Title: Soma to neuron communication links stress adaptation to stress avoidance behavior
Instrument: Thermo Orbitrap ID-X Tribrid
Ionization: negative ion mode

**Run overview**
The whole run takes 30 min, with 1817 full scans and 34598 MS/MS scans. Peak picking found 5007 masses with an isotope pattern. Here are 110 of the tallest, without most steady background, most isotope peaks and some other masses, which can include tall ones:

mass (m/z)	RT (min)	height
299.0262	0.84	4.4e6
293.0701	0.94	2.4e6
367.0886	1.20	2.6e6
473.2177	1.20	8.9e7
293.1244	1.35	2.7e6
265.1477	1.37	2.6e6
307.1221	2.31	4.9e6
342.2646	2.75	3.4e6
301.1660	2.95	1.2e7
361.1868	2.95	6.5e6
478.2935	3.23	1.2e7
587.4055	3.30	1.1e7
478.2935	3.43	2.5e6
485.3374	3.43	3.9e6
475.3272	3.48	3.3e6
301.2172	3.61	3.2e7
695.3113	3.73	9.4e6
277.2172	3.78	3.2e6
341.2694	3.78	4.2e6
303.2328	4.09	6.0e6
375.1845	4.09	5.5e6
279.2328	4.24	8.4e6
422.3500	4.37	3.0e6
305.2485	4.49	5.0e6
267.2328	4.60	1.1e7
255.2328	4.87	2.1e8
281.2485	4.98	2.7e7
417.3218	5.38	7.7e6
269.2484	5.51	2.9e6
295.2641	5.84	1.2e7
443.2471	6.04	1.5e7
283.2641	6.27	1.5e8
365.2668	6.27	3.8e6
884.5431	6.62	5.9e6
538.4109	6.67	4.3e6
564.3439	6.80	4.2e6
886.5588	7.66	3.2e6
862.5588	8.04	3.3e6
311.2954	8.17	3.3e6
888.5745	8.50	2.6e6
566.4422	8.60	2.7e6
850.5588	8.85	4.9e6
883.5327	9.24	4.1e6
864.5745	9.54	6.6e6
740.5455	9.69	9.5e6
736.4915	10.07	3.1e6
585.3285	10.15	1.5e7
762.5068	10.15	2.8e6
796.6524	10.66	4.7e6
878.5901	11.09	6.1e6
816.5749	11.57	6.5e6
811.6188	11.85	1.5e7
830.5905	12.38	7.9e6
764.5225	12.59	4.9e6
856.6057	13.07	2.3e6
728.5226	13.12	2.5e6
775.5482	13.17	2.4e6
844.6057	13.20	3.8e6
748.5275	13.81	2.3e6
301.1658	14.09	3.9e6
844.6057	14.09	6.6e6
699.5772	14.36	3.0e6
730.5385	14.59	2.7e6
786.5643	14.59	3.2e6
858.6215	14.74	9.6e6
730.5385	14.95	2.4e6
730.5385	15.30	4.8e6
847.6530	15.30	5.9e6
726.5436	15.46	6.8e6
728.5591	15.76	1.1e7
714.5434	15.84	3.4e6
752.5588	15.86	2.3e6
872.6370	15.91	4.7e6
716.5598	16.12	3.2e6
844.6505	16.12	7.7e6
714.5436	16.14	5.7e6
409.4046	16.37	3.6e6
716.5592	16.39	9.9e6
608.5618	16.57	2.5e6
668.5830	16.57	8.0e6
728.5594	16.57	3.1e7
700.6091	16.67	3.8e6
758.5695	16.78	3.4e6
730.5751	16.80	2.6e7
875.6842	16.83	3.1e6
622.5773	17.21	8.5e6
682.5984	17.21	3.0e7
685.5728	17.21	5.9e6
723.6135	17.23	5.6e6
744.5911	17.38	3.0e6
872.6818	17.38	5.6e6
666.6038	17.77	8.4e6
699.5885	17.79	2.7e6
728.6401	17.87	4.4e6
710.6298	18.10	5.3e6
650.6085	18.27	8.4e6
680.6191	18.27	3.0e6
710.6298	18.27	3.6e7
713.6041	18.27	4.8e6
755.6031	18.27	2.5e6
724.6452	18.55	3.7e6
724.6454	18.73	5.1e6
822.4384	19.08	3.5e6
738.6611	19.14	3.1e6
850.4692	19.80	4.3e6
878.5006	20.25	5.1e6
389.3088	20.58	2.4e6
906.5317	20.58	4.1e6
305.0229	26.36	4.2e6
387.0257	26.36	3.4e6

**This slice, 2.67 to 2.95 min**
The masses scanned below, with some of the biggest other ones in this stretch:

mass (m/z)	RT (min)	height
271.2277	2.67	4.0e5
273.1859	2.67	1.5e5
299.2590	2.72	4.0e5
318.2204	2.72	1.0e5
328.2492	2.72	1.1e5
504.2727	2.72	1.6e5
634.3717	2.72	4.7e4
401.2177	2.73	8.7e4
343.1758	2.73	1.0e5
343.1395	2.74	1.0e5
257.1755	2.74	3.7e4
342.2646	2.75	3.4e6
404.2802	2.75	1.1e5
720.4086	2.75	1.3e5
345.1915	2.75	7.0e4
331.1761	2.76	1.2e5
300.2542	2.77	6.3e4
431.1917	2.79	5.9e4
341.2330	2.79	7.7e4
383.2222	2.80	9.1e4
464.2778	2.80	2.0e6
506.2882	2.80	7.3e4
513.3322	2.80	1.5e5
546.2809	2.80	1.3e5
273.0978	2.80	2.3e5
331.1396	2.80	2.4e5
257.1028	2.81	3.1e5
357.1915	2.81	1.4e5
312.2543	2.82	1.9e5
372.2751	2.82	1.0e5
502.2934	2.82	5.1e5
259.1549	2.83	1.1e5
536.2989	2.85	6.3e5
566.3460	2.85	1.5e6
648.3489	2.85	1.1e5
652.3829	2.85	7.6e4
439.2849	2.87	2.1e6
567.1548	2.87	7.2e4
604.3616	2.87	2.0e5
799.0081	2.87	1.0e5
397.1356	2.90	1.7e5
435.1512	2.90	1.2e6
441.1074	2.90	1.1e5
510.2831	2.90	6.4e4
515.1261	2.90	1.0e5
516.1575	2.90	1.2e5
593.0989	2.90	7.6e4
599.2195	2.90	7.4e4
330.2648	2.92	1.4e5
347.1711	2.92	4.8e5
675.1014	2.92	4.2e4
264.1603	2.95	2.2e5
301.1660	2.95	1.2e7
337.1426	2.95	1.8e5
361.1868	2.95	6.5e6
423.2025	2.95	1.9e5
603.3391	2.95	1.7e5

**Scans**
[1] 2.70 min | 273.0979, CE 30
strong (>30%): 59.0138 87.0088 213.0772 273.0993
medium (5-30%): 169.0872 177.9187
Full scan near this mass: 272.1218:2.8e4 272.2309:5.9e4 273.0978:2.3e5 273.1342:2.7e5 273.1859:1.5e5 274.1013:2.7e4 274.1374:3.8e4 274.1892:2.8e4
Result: Composition C12H17O7-; not identified further. (p = 0.99)

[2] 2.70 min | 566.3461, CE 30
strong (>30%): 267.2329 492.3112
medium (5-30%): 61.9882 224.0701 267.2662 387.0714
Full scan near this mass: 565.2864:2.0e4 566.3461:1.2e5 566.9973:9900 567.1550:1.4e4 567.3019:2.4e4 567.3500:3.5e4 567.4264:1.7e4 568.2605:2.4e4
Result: Composition C27H53NO9P-; not identified further. (p = 1.00)

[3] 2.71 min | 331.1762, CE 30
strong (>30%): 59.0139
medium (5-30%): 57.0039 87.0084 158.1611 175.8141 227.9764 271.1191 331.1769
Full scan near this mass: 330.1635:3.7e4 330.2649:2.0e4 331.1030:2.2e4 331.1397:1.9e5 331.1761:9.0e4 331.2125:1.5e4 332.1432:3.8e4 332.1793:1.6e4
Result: Composition C16H27O7-; not identified further. (p = 0.98)

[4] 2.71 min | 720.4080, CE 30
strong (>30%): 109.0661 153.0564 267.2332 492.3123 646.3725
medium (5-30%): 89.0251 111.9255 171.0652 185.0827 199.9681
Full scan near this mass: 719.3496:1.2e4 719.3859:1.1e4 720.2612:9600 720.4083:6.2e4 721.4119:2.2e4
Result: Composition C35H63NO12P-; not identified further. (p = 0.95) Class: Glycerophospholipids.

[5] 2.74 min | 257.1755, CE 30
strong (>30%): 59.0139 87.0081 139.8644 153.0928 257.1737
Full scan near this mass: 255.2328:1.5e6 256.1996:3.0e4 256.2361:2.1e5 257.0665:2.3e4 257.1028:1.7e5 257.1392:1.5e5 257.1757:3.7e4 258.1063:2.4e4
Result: Likely formula C14H26O4 ([M-H]-, ion C14H25O4-). (p = 0.72) The spectrum may be mixed.

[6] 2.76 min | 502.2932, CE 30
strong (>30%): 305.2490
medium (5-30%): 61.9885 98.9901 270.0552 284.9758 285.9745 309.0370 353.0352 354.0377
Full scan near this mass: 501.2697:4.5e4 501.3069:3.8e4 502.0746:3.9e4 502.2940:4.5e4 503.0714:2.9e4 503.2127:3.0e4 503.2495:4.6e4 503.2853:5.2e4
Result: A weak lead: LPE 20:3, C25H46NO7P, [M-H]-. This scan alone may not settle the call. (p = 0.67) The spectrum may be mixed.

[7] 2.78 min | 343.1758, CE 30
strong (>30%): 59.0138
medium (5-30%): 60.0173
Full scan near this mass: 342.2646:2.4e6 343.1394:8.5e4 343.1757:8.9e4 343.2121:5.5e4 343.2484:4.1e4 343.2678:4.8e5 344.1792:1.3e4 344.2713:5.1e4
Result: Composition C17H27O7-; not identified further. (p = 0.96)

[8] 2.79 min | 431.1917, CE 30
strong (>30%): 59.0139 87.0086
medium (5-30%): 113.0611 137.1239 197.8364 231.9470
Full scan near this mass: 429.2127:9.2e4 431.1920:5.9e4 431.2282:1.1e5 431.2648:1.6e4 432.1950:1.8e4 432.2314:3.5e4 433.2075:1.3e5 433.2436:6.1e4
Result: Composition C20H31O10-; not identified further. (p = 0.95)

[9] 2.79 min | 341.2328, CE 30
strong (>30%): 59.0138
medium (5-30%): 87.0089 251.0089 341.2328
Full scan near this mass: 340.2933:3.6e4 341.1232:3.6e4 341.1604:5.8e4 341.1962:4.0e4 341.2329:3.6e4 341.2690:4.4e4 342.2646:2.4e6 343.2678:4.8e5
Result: Composition C19H33O5-; not identified further. (p = 0.96)

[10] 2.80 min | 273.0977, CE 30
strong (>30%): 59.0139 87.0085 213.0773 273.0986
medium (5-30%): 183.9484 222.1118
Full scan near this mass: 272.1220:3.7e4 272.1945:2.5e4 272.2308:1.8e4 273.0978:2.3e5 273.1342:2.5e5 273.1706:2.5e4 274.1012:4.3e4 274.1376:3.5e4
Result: Composition C12H17O7-; not identified further. (p = 0.90)

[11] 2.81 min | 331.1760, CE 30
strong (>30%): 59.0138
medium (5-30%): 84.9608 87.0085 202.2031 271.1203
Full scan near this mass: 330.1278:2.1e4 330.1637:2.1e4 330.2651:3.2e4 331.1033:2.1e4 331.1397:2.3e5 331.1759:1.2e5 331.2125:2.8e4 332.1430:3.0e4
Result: Composition C16H27O7-; not identified further. (p = 0.98)

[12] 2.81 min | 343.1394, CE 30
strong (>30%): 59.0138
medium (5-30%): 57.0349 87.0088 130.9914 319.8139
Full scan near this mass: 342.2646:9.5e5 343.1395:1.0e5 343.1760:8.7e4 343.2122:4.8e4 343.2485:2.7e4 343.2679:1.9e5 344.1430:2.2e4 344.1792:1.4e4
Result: Composition C16H23O8-; not identified further. (p = 0.97)

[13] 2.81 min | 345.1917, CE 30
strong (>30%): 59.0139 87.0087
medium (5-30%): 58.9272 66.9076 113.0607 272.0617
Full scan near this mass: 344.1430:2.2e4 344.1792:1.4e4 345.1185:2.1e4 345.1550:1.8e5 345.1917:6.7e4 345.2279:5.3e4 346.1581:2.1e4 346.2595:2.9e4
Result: Composition C17H29O7-; not identified further. (p = 0.97)

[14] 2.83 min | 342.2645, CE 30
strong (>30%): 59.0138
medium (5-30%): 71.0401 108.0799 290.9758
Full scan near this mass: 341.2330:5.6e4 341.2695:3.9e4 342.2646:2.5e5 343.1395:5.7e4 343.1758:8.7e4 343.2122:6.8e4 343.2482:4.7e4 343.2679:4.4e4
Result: Composition C19H36NO4-; not identified further. (p = 0.98)

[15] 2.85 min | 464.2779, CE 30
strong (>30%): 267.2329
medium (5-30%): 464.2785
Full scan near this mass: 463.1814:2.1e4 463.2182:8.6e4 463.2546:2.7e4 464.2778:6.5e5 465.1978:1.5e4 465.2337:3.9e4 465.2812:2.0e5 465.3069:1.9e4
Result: [M-H]- of LPE 17:1, C22H44NO7P (rule-based lipid annotation). The chain is known only by its carbons and double bonds.

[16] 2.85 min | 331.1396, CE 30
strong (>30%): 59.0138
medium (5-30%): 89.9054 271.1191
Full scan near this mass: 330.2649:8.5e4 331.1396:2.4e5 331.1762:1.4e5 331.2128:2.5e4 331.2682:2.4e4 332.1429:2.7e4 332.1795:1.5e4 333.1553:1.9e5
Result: Composition C15H23O8-; not identified further. (p = 0.96)

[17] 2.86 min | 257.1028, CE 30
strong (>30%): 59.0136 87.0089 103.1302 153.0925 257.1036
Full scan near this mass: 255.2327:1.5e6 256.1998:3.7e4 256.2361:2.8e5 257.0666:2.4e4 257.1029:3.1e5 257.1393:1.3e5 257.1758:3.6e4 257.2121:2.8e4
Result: Composition C12H17O6-; not identified further. (p = 0.91).
Candidates for C12H18O6 [M-H]-, with the chance of each: 3,5-diacetyloxy-4-methylcyclohexane-1-carboxylic acid, CC(=O)OC1CC(C(=O)O)CC(OC(C)=O)C1C 0.18 | something else 0.82

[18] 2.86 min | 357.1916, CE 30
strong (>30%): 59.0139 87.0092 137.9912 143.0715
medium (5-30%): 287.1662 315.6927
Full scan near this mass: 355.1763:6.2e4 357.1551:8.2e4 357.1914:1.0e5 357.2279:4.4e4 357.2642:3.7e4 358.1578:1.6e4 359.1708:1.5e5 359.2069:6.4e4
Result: Composition C18H29O7-; not identified further. (p = 0.99)

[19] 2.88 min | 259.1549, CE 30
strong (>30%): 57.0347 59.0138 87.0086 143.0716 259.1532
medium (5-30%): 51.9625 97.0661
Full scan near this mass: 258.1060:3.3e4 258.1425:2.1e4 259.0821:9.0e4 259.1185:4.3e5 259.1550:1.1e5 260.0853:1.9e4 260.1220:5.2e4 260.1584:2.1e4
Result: Composition C13H23O5-; not identified further. (p = 1.00)

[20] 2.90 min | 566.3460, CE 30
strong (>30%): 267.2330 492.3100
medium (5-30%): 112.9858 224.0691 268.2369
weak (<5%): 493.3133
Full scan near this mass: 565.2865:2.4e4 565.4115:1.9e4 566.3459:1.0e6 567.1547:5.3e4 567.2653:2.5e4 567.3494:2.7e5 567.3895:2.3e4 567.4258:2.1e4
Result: Composition C27H53NO9P-; not identified further. (p = 1.00)

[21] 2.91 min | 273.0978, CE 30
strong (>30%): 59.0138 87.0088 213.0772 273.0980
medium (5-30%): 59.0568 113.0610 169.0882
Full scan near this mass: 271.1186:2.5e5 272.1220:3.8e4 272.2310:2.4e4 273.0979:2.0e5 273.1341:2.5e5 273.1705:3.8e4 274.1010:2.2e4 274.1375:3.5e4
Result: Composition C12H17O7-; not identified further. (p = 0.99)

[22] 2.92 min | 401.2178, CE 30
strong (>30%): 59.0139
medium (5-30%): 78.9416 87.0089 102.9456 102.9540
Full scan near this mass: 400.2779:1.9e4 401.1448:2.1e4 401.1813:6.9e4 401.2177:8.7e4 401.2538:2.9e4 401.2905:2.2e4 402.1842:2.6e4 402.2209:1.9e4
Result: Ion formula probably C20H33O8-. (p = 0.89) The spectrum may be mixed.

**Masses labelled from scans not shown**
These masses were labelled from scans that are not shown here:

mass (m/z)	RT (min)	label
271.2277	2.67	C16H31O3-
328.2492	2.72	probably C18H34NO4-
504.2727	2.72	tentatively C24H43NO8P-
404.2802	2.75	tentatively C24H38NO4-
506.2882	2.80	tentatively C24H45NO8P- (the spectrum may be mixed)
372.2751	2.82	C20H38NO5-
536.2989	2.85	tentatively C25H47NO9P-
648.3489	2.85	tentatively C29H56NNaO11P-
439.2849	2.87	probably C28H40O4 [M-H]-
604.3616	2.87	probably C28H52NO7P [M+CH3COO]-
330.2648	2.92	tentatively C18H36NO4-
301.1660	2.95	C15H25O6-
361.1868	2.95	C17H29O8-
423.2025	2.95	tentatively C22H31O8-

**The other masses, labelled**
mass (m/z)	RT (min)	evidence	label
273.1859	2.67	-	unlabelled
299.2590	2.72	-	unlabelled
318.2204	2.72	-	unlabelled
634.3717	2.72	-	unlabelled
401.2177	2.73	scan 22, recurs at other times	tentatively C20H33O8- (the spectrum may be mixed) (perhaps background, or a peak's tail)
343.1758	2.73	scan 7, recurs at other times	C17H27O7- (perhaps background, or a peak's tail)
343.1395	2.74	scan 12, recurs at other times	C16H23O8- (perhaps background, or a peak's tail)
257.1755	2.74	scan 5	probably C14H26O4 [M-H]- (the spectrum may be mixed)
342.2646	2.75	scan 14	C19H36NO4-
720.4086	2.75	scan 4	C35H63NO12P-
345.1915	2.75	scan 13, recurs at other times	C17H29O7- (perhaps background, or a peak's tail)
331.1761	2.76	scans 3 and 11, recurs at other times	C16H27O7- (perhaps background, or a peak's tail)
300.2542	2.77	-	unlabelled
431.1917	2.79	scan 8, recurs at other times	C20H31O10- (perhaps background, or a peak's tail)
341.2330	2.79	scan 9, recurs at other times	C19H33O5- (perhaps background, or a peak's tail)
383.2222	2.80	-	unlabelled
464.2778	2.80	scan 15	LPE 17:1, C22H44NO7P [M-H]-
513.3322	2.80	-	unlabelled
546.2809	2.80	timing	probably [M-H+CH3COONa]- of the molecule that gives 464.2778 (LPE 17:1)
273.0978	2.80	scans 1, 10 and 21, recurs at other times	C12H17O7- (perhaps background, or a peak's tail)
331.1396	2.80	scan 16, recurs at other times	C15H23O8- (perhaps background, or a peak's tail)
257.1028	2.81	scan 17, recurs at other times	C12H17O6- (perhaps background, or a peak's tail)
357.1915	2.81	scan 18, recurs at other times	C18H29O7- (perhaps background, or a peak's tail)
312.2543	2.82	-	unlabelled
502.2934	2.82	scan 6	tentatively LPE 20:3, C25H46NO7P [M-H]- (the spectrum may be mixed)
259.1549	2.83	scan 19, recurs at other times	C13H23O5- (perhaps background, or a peak's tail)
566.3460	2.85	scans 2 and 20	C27H53NO9P-
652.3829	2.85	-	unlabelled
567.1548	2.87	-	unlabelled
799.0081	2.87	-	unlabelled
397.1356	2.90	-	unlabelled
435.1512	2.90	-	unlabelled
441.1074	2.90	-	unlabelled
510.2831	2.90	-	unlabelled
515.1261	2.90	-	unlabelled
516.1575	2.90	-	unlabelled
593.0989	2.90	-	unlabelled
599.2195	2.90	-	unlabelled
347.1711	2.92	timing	probably [M+HCOO]- of the molecule that gives 301.1660 (C15H26O6)
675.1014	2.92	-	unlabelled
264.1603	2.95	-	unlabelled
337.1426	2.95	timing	probably [M+Cl]- of the molecule that gives 301.1660 (C15H26O6)
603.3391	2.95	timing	probably [2M-H]- of the molecule that gives 301.1660 (C15H26O6)

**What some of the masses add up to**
- At 2.80 min, 2 masses probably come from one molecule, LPE 17:1 (C22H44NO7P): 464.2778 [M-H]- and 546.2809 [M-H+CH3COONa]-.
- At 2.95 min, 4 masses probably come from one molecule, C15H26O6: 301.1660 [M-H]-, 347.1711 [M+HCOO]-, 337.1426 [M+Cl]- and 603.3391 [2M-H]-.